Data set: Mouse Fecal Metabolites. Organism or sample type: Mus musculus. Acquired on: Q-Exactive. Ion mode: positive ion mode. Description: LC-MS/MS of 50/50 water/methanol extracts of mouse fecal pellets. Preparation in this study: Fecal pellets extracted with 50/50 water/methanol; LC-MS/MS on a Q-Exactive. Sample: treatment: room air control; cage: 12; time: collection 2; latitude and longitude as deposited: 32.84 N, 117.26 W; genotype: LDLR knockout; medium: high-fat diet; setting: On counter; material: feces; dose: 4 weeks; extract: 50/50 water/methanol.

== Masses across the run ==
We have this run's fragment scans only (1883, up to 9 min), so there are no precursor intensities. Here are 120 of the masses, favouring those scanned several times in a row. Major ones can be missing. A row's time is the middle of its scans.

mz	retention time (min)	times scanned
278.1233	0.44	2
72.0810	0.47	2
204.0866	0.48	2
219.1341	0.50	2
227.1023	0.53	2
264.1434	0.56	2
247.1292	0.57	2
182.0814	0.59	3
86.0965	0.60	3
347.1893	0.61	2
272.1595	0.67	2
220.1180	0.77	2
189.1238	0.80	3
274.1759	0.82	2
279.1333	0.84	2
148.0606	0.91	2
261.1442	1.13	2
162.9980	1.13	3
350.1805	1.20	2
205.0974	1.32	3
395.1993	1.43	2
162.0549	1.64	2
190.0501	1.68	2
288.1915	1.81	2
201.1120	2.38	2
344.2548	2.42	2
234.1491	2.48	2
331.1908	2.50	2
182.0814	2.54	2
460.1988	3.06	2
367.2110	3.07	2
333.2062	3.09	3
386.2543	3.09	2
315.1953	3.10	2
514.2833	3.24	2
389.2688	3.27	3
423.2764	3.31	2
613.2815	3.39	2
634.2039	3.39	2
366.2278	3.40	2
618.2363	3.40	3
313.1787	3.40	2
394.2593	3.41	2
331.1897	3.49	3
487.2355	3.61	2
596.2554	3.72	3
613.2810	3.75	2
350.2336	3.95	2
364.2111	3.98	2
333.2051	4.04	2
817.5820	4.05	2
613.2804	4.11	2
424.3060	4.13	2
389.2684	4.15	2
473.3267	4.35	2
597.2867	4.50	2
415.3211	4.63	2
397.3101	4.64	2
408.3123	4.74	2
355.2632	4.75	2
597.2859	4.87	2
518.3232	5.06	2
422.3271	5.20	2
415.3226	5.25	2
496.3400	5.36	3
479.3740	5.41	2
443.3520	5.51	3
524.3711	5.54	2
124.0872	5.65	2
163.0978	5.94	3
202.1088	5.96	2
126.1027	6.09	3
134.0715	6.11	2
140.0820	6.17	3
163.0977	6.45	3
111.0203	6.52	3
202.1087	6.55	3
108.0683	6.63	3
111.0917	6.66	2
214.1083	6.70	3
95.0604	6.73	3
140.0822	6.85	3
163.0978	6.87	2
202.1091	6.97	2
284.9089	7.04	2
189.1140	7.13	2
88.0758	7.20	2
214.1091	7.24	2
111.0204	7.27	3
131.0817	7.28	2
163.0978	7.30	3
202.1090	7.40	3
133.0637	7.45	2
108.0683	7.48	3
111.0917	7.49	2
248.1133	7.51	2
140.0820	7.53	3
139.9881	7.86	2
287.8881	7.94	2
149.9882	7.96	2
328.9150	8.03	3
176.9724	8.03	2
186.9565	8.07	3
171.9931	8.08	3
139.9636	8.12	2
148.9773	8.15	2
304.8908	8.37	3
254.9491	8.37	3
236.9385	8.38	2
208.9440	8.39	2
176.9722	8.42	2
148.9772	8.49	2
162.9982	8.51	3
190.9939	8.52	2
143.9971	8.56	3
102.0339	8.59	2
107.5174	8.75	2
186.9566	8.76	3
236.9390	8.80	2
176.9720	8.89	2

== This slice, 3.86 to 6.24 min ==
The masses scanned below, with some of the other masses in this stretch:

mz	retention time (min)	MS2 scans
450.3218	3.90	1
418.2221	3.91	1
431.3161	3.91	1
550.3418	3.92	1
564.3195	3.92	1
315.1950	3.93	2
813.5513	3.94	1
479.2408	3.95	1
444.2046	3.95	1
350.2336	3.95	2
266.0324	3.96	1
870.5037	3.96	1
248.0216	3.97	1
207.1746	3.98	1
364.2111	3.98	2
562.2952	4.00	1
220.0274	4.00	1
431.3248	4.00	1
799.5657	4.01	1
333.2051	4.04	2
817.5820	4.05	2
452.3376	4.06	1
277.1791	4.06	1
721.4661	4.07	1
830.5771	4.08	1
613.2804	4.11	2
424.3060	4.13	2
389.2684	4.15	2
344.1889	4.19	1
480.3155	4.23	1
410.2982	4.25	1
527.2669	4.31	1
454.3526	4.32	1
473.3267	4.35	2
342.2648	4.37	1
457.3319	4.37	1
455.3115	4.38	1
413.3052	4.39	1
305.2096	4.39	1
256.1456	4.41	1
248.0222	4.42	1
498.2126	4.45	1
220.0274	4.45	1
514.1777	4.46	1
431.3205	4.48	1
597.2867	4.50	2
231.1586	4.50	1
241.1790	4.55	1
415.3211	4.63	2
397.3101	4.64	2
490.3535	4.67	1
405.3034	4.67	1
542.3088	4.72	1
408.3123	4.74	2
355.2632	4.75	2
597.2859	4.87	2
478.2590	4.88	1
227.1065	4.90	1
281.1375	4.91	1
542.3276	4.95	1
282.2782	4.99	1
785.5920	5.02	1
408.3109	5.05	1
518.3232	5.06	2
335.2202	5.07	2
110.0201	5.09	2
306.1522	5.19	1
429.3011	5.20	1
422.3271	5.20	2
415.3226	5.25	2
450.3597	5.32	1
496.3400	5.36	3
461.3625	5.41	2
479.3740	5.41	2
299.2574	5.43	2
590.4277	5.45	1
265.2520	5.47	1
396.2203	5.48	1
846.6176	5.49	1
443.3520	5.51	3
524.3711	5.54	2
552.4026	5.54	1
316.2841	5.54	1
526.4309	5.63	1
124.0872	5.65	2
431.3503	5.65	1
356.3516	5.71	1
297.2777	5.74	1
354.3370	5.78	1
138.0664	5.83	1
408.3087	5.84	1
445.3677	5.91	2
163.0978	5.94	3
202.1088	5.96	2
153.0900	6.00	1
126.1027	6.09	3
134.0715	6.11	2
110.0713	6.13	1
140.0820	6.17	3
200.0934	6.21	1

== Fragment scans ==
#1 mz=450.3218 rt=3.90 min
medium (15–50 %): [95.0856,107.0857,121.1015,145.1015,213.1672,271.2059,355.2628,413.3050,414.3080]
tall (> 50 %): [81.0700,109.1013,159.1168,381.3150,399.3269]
Peaks explained: 159.1168 C12H15+, 121.1015 C9H13+, 109.1013 C8H13+, 107.0857 C8H11+, 95.0856 C7H11+, 81.0700 C6H9+. Ion C26H44NO5+, likely [M+NH4]+ of C26H40O5; structure open. Much of the strong signal is not assigned to this ion.

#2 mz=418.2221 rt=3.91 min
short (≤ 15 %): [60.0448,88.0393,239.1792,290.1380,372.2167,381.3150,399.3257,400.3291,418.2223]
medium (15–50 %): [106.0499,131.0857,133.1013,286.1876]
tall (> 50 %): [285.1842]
Fragment formulas: 285.1842 C19H25O2+, 131.0857 C10H11+, 106.0499 C3H8NO3+. Ion formula probably C23H32NO6+.

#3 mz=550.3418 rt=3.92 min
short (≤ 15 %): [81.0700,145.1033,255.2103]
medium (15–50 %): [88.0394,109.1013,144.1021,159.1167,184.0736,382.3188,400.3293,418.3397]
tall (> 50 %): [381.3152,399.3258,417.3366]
Fragments with one fitting formula: 159.1167 C12H15+, 109.1013 C8H13+, 88.0394 C3H6NO2+, 81.0700 C6H9+. Formula: undetermined. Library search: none.

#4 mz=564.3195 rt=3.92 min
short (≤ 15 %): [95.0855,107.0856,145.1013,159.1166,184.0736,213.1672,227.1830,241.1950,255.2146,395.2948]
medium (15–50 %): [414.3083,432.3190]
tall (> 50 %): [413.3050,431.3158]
Peaks explained: 227.1830 C14H27S+, 213.1672 C13H25S+, 159.1166 C12H15+, 145.1013 C11H13+. Ion C27H50NO9S+, likely [M+NH4]+ of C27H46O9S; structure open.

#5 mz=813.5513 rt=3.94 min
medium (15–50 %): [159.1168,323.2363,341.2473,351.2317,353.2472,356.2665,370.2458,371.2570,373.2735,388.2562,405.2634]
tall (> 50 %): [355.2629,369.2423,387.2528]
Fragment formulas: 387.2528 C24H35O4+, 369.2423 C24H33O3+. Ion formula probably C48H77O10+. Class: Steroids and steroid derivatives.

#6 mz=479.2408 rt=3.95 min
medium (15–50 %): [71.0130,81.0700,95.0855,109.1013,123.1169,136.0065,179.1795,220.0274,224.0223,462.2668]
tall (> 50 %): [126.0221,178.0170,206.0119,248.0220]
Fragments with one fitting formula: 123.1169 C9H15+, 109.1013 C8H13+, 95.0855 C7H11+, 81.0700 C6H9+, 71.0130 C3H3O2+. Formula candidates: C22H40O9P+ 0.32. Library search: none.

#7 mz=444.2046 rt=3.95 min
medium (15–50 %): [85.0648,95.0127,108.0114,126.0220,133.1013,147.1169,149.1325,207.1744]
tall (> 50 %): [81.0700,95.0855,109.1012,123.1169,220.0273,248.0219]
Formula candidates: C21H34NO7S+ 0.74. If right, neutral C21H33NO7S, [M+H]+. If C21H34NO7S+: fragment formulas: 220.0273 C7H10NO5S+, 109.1012 C8H13+. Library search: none.

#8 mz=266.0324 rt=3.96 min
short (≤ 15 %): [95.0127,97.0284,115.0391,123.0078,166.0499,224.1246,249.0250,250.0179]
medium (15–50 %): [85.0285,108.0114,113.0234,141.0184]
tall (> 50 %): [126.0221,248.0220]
Assigned product ions: 248.0220 C8H10NO6S+, 141.0184 C6H5O4+, 126.0221 C2H8NO3S+, 113.0234 C5H5O3+, 108.0114 C2H6NO2S+, 85.0285 C4H5O2+. Composition C8H12NO7S+; not identified further.

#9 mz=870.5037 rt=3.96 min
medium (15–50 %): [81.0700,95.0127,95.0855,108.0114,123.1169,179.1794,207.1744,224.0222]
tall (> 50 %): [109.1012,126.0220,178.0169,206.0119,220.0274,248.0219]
Fragments with one fitting formula: 123.1169 C9H15+, 109.1012 C8H13+, 95.0855 C7H11+, 95.0127 C5H3O2+, 81.0700 C6H9+. Formula: undetermined. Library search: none.

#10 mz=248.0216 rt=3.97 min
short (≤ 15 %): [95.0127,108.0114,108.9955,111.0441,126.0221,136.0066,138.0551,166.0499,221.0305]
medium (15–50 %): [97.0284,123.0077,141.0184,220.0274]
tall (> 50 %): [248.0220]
Assigned product ions: 220.0274 C7H10NO5S+, 141.0184 C6H5O4+, 138.0551 C7H8NO2+, 97.0284 C5H5O2+. Composition C8H10NO6S+; not identified further.

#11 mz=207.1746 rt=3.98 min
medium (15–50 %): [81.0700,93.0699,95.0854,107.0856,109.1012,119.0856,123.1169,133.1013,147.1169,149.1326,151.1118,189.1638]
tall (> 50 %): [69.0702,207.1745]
Composition C14H23O+; not identified further.

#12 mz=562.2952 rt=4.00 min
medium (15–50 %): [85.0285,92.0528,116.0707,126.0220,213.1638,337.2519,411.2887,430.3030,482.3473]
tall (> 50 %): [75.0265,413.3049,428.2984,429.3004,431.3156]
Fragments with one fitting formula: 116.0707 C5H10NO2+, 85.0285 C4H5O2+. Formula: undetermined. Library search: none.

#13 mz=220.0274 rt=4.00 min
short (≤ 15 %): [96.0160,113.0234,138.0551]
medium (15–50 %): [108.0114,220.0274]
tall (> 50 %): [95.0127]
Fragment formulas: 113.0234 C5H5O3+, 108.0114 C2H6NO2S+, 95.0127 C5H3O2+. Ion C7H10NO5S+, likely [M+H]+ of C7H9NO5S; structure open.
Structure candidates for C7H9NO5S [M+H]+, most likely first: O=C(NCCS(=O)(=O)O)c1ccco1 (in silico): 0.22; other: 0.78

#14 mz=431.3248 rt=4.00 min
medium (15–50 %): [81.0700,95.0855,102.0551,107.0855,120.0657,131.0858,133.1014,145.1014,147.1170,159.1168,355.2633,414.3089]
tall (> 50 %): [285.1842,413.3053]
Ion formula probably C26H43N2O3+. This ion alone may not settle the call.

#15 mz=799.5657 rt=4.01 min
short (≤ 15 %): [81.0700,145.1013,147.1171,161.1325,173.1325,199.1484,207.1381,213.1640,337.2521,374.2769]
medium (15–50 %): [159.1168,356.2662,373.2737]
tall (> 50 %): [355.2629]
Ion formula probably C48H79O9+. This ion alone may not settle the call.

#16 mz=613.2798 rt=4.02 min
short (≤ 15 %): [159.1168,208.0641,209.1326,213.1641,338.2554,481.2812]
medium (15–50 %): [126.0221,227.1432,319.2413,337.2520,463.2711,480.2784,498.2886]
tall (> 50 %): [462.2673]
Assigned product ions: 462.2673 C22H40NO9+, 227.1432 C16H19O+, 208.0641 C7H14NO4S+, 126.0221 C2H8NO3S+. Tentatively 3-Sulfocholyltaurine, CC(CCC(=O)NCCS(=O)(=O)O)C1CCC2C3C(O)CC4CC(OS(=O)(=O)O)CCC4(C)C3CC(O)C12C or a related isomer (C26H45NO10S2, [M+NH4]+).
Structure candidates for C26H45NO10S2 [M+NH4]+, most likely first: 3-Sulfocholyltaurine, CC(CCC(=O)NCCS(=O)(=O)O)C1CCC2C3C(O)CC4CC(OS(=O)(=O)O)CCC4(C)C3CC(O)C12C: 0.28; CC(CCC(=O)NCCS(=O)(=O)O)C1CCC2C3C(OS(=O)(=O)O)CC4CC(O)CCC4(C)C3CC(O)C12C: 0.14; CC(CCC(=O)NCCS(=O)(=O)O)C1CCC2C3C(O)CC4CC(O)CCC4(C)C3CC(OS(=O)(=O)O)C12C (in silico): 0.03; other: 0.55

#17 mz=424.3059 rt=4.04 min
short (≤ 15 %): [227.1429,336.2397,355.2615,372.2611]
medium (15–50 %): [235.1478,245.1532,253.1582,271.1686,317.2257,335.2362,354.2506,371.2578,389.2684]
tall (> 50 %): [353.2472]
Precursor loses H2O + NH3 to 389.2684. Fragment formulas: 353.2472 C24H33O2+, 335.2362 C24H31O+. [M+NH4]+ of C24H38O5; best candidate, uncertain: 7-Ketodeoxycholic acid, CC(CCC(=O)O)C1CCC2C3C(=O)CC4CC(O)CCC4(C)C3CC(O)C12C. Class: Steroids and steroid derivatives.
Structure candidates for C24H38O5 [M+NH4]+, most likely first: 7-Ketodeoxycholic acid, CC(CCC(=O)O)C1CCC2C3C(=O)CC4CC(O)CCC4(C)C3CC(O)C12C: 0.66; other: 0.34

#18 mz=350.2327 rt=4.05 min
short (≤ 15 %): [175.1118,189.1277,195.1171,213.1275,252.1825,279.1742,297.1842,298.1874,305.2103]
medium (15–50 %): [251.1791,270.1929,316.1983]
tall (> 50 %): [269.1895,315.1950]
Precursor loses H2O + NH3 to 315.1950. Fragment formulas: 315.1950 C20H27O3+, 297.1842 C20H25O2+, 269.1895 C19H25O+, 251.1791 C19H23+, 175.1118 C12H15O+. Tentatively CC(C)(O)c1ccc2c(c1)C(O)CC1C(C)(C(=O)O)CCCC21C or a related isomer (C20H28O4, [M+NH4]+).
Structure candidates for C20H28O4 [M+NH4]+, most likely first: CC(C)(O)c1ccc2c(c1)C(O)CC1C(C)(C(=O)O)CCCC21C: 0.28; CC(CO)c1ccc2c(c1)C(O)CC1C(C)(C(=O)O)CCCC21C: 0.12; 1beta,7beta-Dihydroxydehydroabietic acid, CC(C)c1ccc2c(c1)C(O)CC1C(C)(C(=O)O)CCC(O)C21C: 0.05; CC(C)(O)c1ccc2c(c1)CCC1C(C)(C(=O)O)CCC(O)C21C: 0.03; CC(O)(CO)c1ccc2c(c1)CCC1C(C)(C(=O)O)CCCC21C: 0.03; other: 0.49

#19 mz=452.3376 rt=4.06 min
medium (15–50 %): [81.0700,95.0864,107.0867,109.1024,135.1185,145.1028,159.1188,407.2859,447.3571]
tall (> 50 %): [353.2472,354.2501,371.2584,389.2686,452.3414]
Fragments with one fitting formula: 95.0864 C7H11+, 81.0700 C6H9+. Formula: undetermined. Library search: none.

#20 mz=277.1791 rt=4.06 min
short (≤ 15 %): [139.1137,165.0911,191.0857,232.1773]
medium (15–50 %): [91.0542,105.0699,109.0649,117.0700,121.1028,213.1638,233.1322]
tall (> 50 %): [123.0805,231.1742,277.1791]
Precursor loses CH2O2 to 231.1742, CH2O2 + H2O to 213.1638. Fragments with one fitting formula: 117.0700 C9H9+, 105.0699 C8H9+, 91.0542 C7H7+. Commonly read as 91.0542 (benzyl or tropylium), though other structures fit. Formula: undetermined. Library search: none.

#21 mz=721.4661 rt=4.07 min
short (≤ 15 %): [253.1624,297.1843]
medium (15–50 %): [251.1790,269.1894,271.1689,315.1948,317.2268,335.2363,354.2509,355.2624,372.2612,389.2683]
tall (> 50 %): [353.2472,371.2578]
Ion formula probably C44H65O8+. This ion alone may not settle the call.

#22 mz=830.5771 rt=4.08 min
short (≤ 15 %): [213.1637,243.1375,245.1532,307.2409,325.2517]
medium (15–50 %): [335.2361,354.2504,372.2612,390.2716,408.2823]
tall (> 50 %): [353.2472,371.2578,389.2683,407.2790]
Appears at about the same time as scan 17, and the two masses fit one molecule, C24H38O5, as [M+NH4]+ there and [2M+NH4]+ here. From this scan alone: [2M+NH4]+ of C24H38O5; probably 3-Dehydrocholic acid, CC(CCC(=O)O)C1CCC2C3C(O)CC4CC(=O)CCC4(C)C3CC(O)C12C or a near isomer. This ion alone may not settle the call.

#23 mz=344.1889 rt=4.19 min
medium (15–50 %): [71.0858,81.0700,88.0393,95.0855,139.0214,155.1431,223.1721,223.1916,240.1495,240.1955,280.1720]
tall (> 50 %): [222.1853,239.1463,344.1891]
Ion C17H30NO4S+, likely [M+H]+ of C17H29NO4S; structure open.

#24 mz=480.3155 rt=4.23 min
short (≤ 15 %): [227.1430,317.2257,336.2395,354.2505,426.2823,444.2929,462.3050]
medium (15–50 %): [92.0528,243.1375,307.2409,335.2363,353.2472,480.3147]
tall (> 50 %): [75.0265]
Assigned product ions: 353.2472 C24H33O2+, 335.2363 C24H31O+, 92.0528 C3H10NS+, 75.0265 C3H7S+. Composition C27H46NO4S+; not identified further.

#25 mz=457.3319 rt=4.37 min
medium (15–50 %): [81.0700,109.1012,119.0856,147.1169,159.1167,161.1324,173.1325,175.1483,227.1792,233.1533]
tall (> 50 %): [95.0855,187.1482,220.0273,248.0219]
Fragment formulas: 187.1482 C14H19+, 175.1483 C13H19+, 119.0856 C9H11+, 109.1012 C8H13+, 95.0855 C7H11+, 81.0700 C6H9+. Composition C29H45O4+; not identified further.

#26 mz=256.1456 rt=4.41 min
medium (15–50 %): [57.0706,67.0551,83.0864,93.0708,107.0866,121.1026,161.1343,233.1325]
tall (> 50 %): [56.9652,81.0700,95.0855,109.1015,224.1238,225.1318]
Fragments with one fitting formula: 109.1015 C8H13+, 107.0866 C8H11+, 95.0855 C7H11+, 93.0708 C7H9+, 81.0700 C6H9+. Formula: undetermined. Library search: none.

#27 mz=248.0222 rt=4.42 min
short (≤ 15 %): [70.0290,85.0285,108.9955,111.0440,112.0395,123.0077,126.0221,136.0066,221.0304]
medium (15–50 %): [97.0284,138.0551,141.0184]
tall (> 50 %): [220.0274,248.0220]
Assigned product ions: 220.0274 C7H10NO5S+, 138.0551 C7H8NO2+. Composition C8H10NO6S+; not identified further.

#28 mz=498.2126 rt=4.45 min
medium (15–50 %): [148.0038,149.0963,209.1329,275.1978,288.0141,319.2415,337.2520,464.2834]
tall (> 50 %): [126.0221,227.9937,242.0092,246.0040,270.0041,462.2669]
Formula: undetermined. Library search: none.

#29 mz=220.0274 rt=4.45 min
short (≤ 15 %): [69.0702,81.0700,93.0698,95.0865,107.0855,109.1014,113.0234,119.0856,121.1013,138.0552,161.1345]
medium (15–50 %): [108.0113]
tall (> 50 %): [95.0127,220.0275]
Fragment formulas: 113.0234 C5H5O3+, 108.0113 C2H6NO2S+, 95.0127 C5H3O2+, 81.0700 C6H9+. Ion C7H10NO5S+, likely [M+H]+ of C7H9NO5S; structure open.
Structure candidates for C7H9NO5S [M+H]+, most likely first: O=C(NCCS(=O)(=O)O)c1ccco1 (in silico): 0.20; other: 0.80

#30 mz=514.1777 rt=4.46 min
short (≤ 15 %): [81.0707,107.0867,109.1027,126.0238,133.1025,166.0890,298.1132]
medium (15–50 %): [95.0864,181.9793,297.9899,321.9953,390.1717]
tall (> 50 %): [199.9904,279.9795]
Fragments with one fitting formula: 95.0864 C7H11+, 81.0707 C6H9+. Formula: undetermined. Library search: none.

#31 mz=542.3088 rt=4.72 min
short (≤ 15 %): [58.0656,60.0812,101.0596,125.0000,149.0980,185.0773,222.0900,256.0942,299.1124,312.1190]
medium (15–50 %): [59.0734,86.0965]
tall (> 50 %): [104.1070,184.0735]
Tentatively the lipid PC 16:0;O2 (C24H48NO10P, [M+H]+).

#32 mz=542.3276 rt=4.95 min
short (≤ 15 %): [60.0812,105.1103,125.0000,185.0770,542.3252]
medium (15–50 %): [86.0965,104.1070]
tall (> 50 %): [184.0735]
Marker ions: 184.0735 phosphocholine head group, 104.1070 choline. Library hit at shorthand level: LPC 20:5 | C28H48NO7P | [M+H]+.

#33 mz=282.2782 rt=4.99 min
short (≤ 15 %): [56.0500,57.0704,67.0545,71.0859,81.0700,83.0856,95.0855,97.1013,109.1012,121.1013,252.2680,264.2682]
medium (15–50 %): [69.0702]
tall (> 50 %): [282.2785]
Fragment formulas: 95.0855 C7H11+, 69.0702 C5H9+. Composition C18H36NO+; not identified further.

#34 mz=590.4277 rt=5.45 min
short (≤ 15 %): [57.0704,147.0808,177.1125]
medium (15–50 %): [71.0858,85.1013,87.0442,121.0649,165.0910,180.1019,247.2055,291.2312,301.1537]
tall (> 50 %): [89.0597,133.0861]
Assigned product ions: 291.2312 C19H31O2+, 85.1013 C6H13+, 71.0858 C5H11+. Composition C31H60NO9+; not identified further. Class: Phenol ethers.

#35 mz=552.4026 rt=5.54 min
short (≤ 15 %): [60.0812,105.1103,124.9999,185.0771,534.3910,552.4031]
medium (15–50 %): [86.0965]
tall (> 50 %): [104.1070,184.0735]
Assigned ions: 184.0735 C5H15NO4P+, 104.1070 C5H14NO+. Lipid: LPC 20:0 (C28H58NO7P, [M+H]+).

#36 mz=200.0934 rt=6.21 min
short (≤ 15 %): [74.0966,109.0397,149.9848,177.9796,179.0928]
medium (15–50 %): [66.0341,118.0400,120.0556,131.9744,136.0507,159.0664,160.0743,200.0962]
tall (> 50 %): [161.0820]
Ion formula probably C10H10N5+. The call may need more than this one scan.

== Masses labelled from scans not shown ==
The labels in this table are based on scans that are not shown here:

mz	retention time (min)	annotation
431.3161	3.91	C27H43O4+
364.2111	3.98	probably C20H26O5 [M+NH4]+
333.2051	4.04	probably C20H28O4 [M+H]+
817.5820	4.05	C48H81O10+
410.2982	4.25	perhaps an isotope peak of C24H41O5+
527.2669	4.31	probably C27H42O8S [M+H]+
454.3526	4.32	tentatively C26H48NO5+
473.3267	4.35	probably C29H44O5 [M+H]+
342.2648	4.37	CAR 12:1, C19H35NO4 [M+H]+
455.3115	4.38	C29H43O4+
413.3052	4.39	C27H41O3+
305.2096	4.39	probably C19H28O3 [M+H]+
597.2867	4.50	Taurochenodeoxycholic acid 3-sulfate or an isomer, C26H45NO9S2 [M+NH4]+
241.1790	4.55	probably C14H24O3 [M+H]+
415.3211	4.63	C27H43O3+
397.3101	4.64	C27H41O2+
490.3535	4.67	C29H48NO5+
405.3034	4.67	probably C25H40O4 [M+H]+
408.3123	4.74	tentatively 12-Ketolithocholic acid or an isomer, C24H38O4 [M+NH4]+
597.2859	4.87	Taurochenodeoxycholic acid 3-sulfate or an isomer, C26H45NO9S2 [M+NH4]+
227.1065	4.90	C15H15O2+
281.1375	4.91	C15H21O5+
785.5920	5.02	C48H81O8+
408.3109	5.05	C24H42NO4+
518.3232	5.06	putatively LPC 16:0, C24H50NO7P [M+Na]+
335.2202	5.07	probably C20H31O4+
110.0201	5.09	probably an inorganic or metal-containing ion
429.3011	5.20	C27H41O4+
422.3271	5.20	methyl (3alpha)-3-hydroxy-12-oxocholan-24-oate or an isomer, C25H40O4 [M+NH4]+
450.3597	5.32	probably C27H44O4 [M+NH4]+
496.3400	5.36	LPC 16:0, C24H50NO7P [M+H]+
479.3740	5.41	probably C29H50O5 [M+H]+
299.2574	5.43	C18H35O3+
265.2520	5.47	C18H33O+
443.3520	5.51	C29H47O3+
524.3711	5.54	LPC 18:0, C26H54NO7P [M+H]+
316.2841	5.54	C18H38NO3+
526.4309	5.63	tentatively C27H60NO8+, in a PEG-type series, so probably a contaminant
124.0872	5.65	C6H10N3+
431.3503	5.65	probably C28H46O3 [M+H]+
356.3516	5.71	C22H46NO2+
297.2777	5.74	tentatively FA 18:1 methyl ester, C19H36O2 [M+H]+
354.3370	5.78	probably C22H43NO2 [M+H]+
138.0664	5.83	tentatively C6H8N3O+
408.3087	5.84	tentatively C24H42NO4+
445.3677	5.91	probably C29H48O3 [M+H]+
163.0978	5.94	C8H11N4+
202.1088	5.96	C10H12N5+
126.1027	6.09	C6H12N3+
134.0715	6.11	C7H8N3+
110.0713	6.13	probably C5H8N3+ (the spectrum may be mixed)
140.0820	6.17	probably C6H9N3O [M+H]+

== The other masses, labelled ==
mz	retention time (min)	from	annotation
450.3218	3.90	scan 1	probably C26H40O5 [M+NH4]+ (the spectrum may be mixed)
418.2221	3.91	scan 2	tentatively C23H32NO6+
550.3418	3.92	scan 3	no label
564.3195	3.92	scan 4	probably C27H46O9S [M+NH4]+
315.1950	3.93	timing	probably [M+H-H2O]+ of the molecule that gives 350.2336 (C20H28O4)
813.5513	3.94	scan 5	tentatively C48H77O10+
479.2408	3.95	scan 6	no label
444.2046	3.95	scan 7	no label
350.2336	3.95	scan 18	tentatively CC(C)(O)c1ccc2c(c1)C(O)CC1C(C)(C(=O)O)CCCC21C or an isomer, C20H28O4 [M+NH4]+
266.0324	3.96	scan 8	C8H12NO7S+
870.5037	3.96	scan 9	no label
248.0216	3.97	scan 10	C8H10NO6S+
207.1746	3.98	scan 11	C14H23O+
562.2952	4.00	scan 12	no label
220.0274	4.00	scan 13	probably C7H9NO5S [M+H]+
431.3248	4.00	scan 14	tentatively C26H43N2O3+
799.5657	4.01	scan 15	tentatively C48H79O9+
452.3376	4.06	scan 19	no label
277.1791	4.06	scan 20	no label
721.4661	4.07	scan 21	tentatively C44H65O8+
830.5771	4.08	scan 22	likely 3-Dehydrocholic acid or an isomer, C24H38O5 [2M+NH4]+
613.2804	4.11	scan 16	tentatively 3-Sulfocholyltaurine or an isomer, C26H45NO10S2 [M+NH4]+
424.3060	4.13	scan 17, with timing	tentatively 7-Ketodeoxycholic acid, C24H38O5 [M+NH4]+, though it may just be [M+NH4]+ of the molecule that gives 830.5771 (likely 3-Dehydrocholic acid or an isomer)
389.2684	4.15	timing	probably [M+H-H2O]+ of the molecule that gives 830.5771 (likely 3-Dehydrocholic acid or an isomer)
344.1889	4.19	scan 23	probably C17H29NO4S [M+H]+
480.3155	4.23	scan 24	C27H46NO4S+
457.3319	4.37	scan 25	C29H45O4+
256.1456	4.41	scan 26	no label
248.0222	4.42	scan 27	C8H10NO6S+
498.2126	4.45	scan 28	no label
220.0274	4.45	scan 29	probably C7H9NO5S [M+H]+
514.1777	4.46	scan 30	no label
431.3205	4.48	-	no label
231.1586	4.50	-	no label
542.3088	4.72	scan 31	tentatively PC 16:0;O2, C24H48NO10P [M+H]+
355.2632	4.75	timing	probably [M+H-2H2O]+ of the molecule that gives 408.3123 (tentatively 12-Ketolithocholic acid or an isomer)
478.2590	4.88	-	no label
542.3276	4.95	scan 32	putatively LPC 20:5, C28H48NO7P [M+H]+
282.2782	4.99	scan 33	C18H36NO+
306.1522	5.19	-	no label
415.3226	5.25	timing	probably [M+H-H2O]+ of the molecule that gives 450.3597 (C27H44O4)
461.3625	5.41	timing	probably [M+H-H2O]+ of the molecule that gives 479.3740 (C29H50O5)
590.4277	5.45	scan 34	C31H60NO9+
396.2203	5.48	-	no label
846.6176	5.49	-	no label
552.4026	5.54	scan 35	LPC 20:0, C28H58NO7P [M+H]+
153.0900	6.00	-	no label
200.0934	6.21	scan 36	tentatively C10H10N5+

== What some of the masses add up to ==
- At 3.95 min, 2 masses probably come from one molecule, tentatively CC(C)(O)c1ccc2c(c1)C(O)CC1C(C)(C(=O)O)CCCC21C or an isomer (C20H28O4): 350.2336 [M+NH4]+ and 315.1950 [M+H-H2O]+.
- At 4.08 min, 2 masses probably come from one molecule, likely 3-Dehydrocholic acid or an isomer (C24H38O5): 830.5771 [2M+NH4]+ and 389.2684 [M+H-H2O]+.
- At 4.74 min, 2 masses probably come from one molecule, tentatively 12-Ketolithocholic acid or an isomer (C24H38O4): 408.3123 [M+NH4]+ and 355.2632 [M+H-2H2O]+.
- At 5.32 min, 2 masses probably come from one molecule, C27H44O4: 450.3597 [M+NH4]+ and 415.3226 [M+H-H2O]+.
- At 5.41 min, 2 masses probably come from one molecule, C29H50O5: 479.3740 [M+H]+ and 461.3625 [M+H-H2O]+.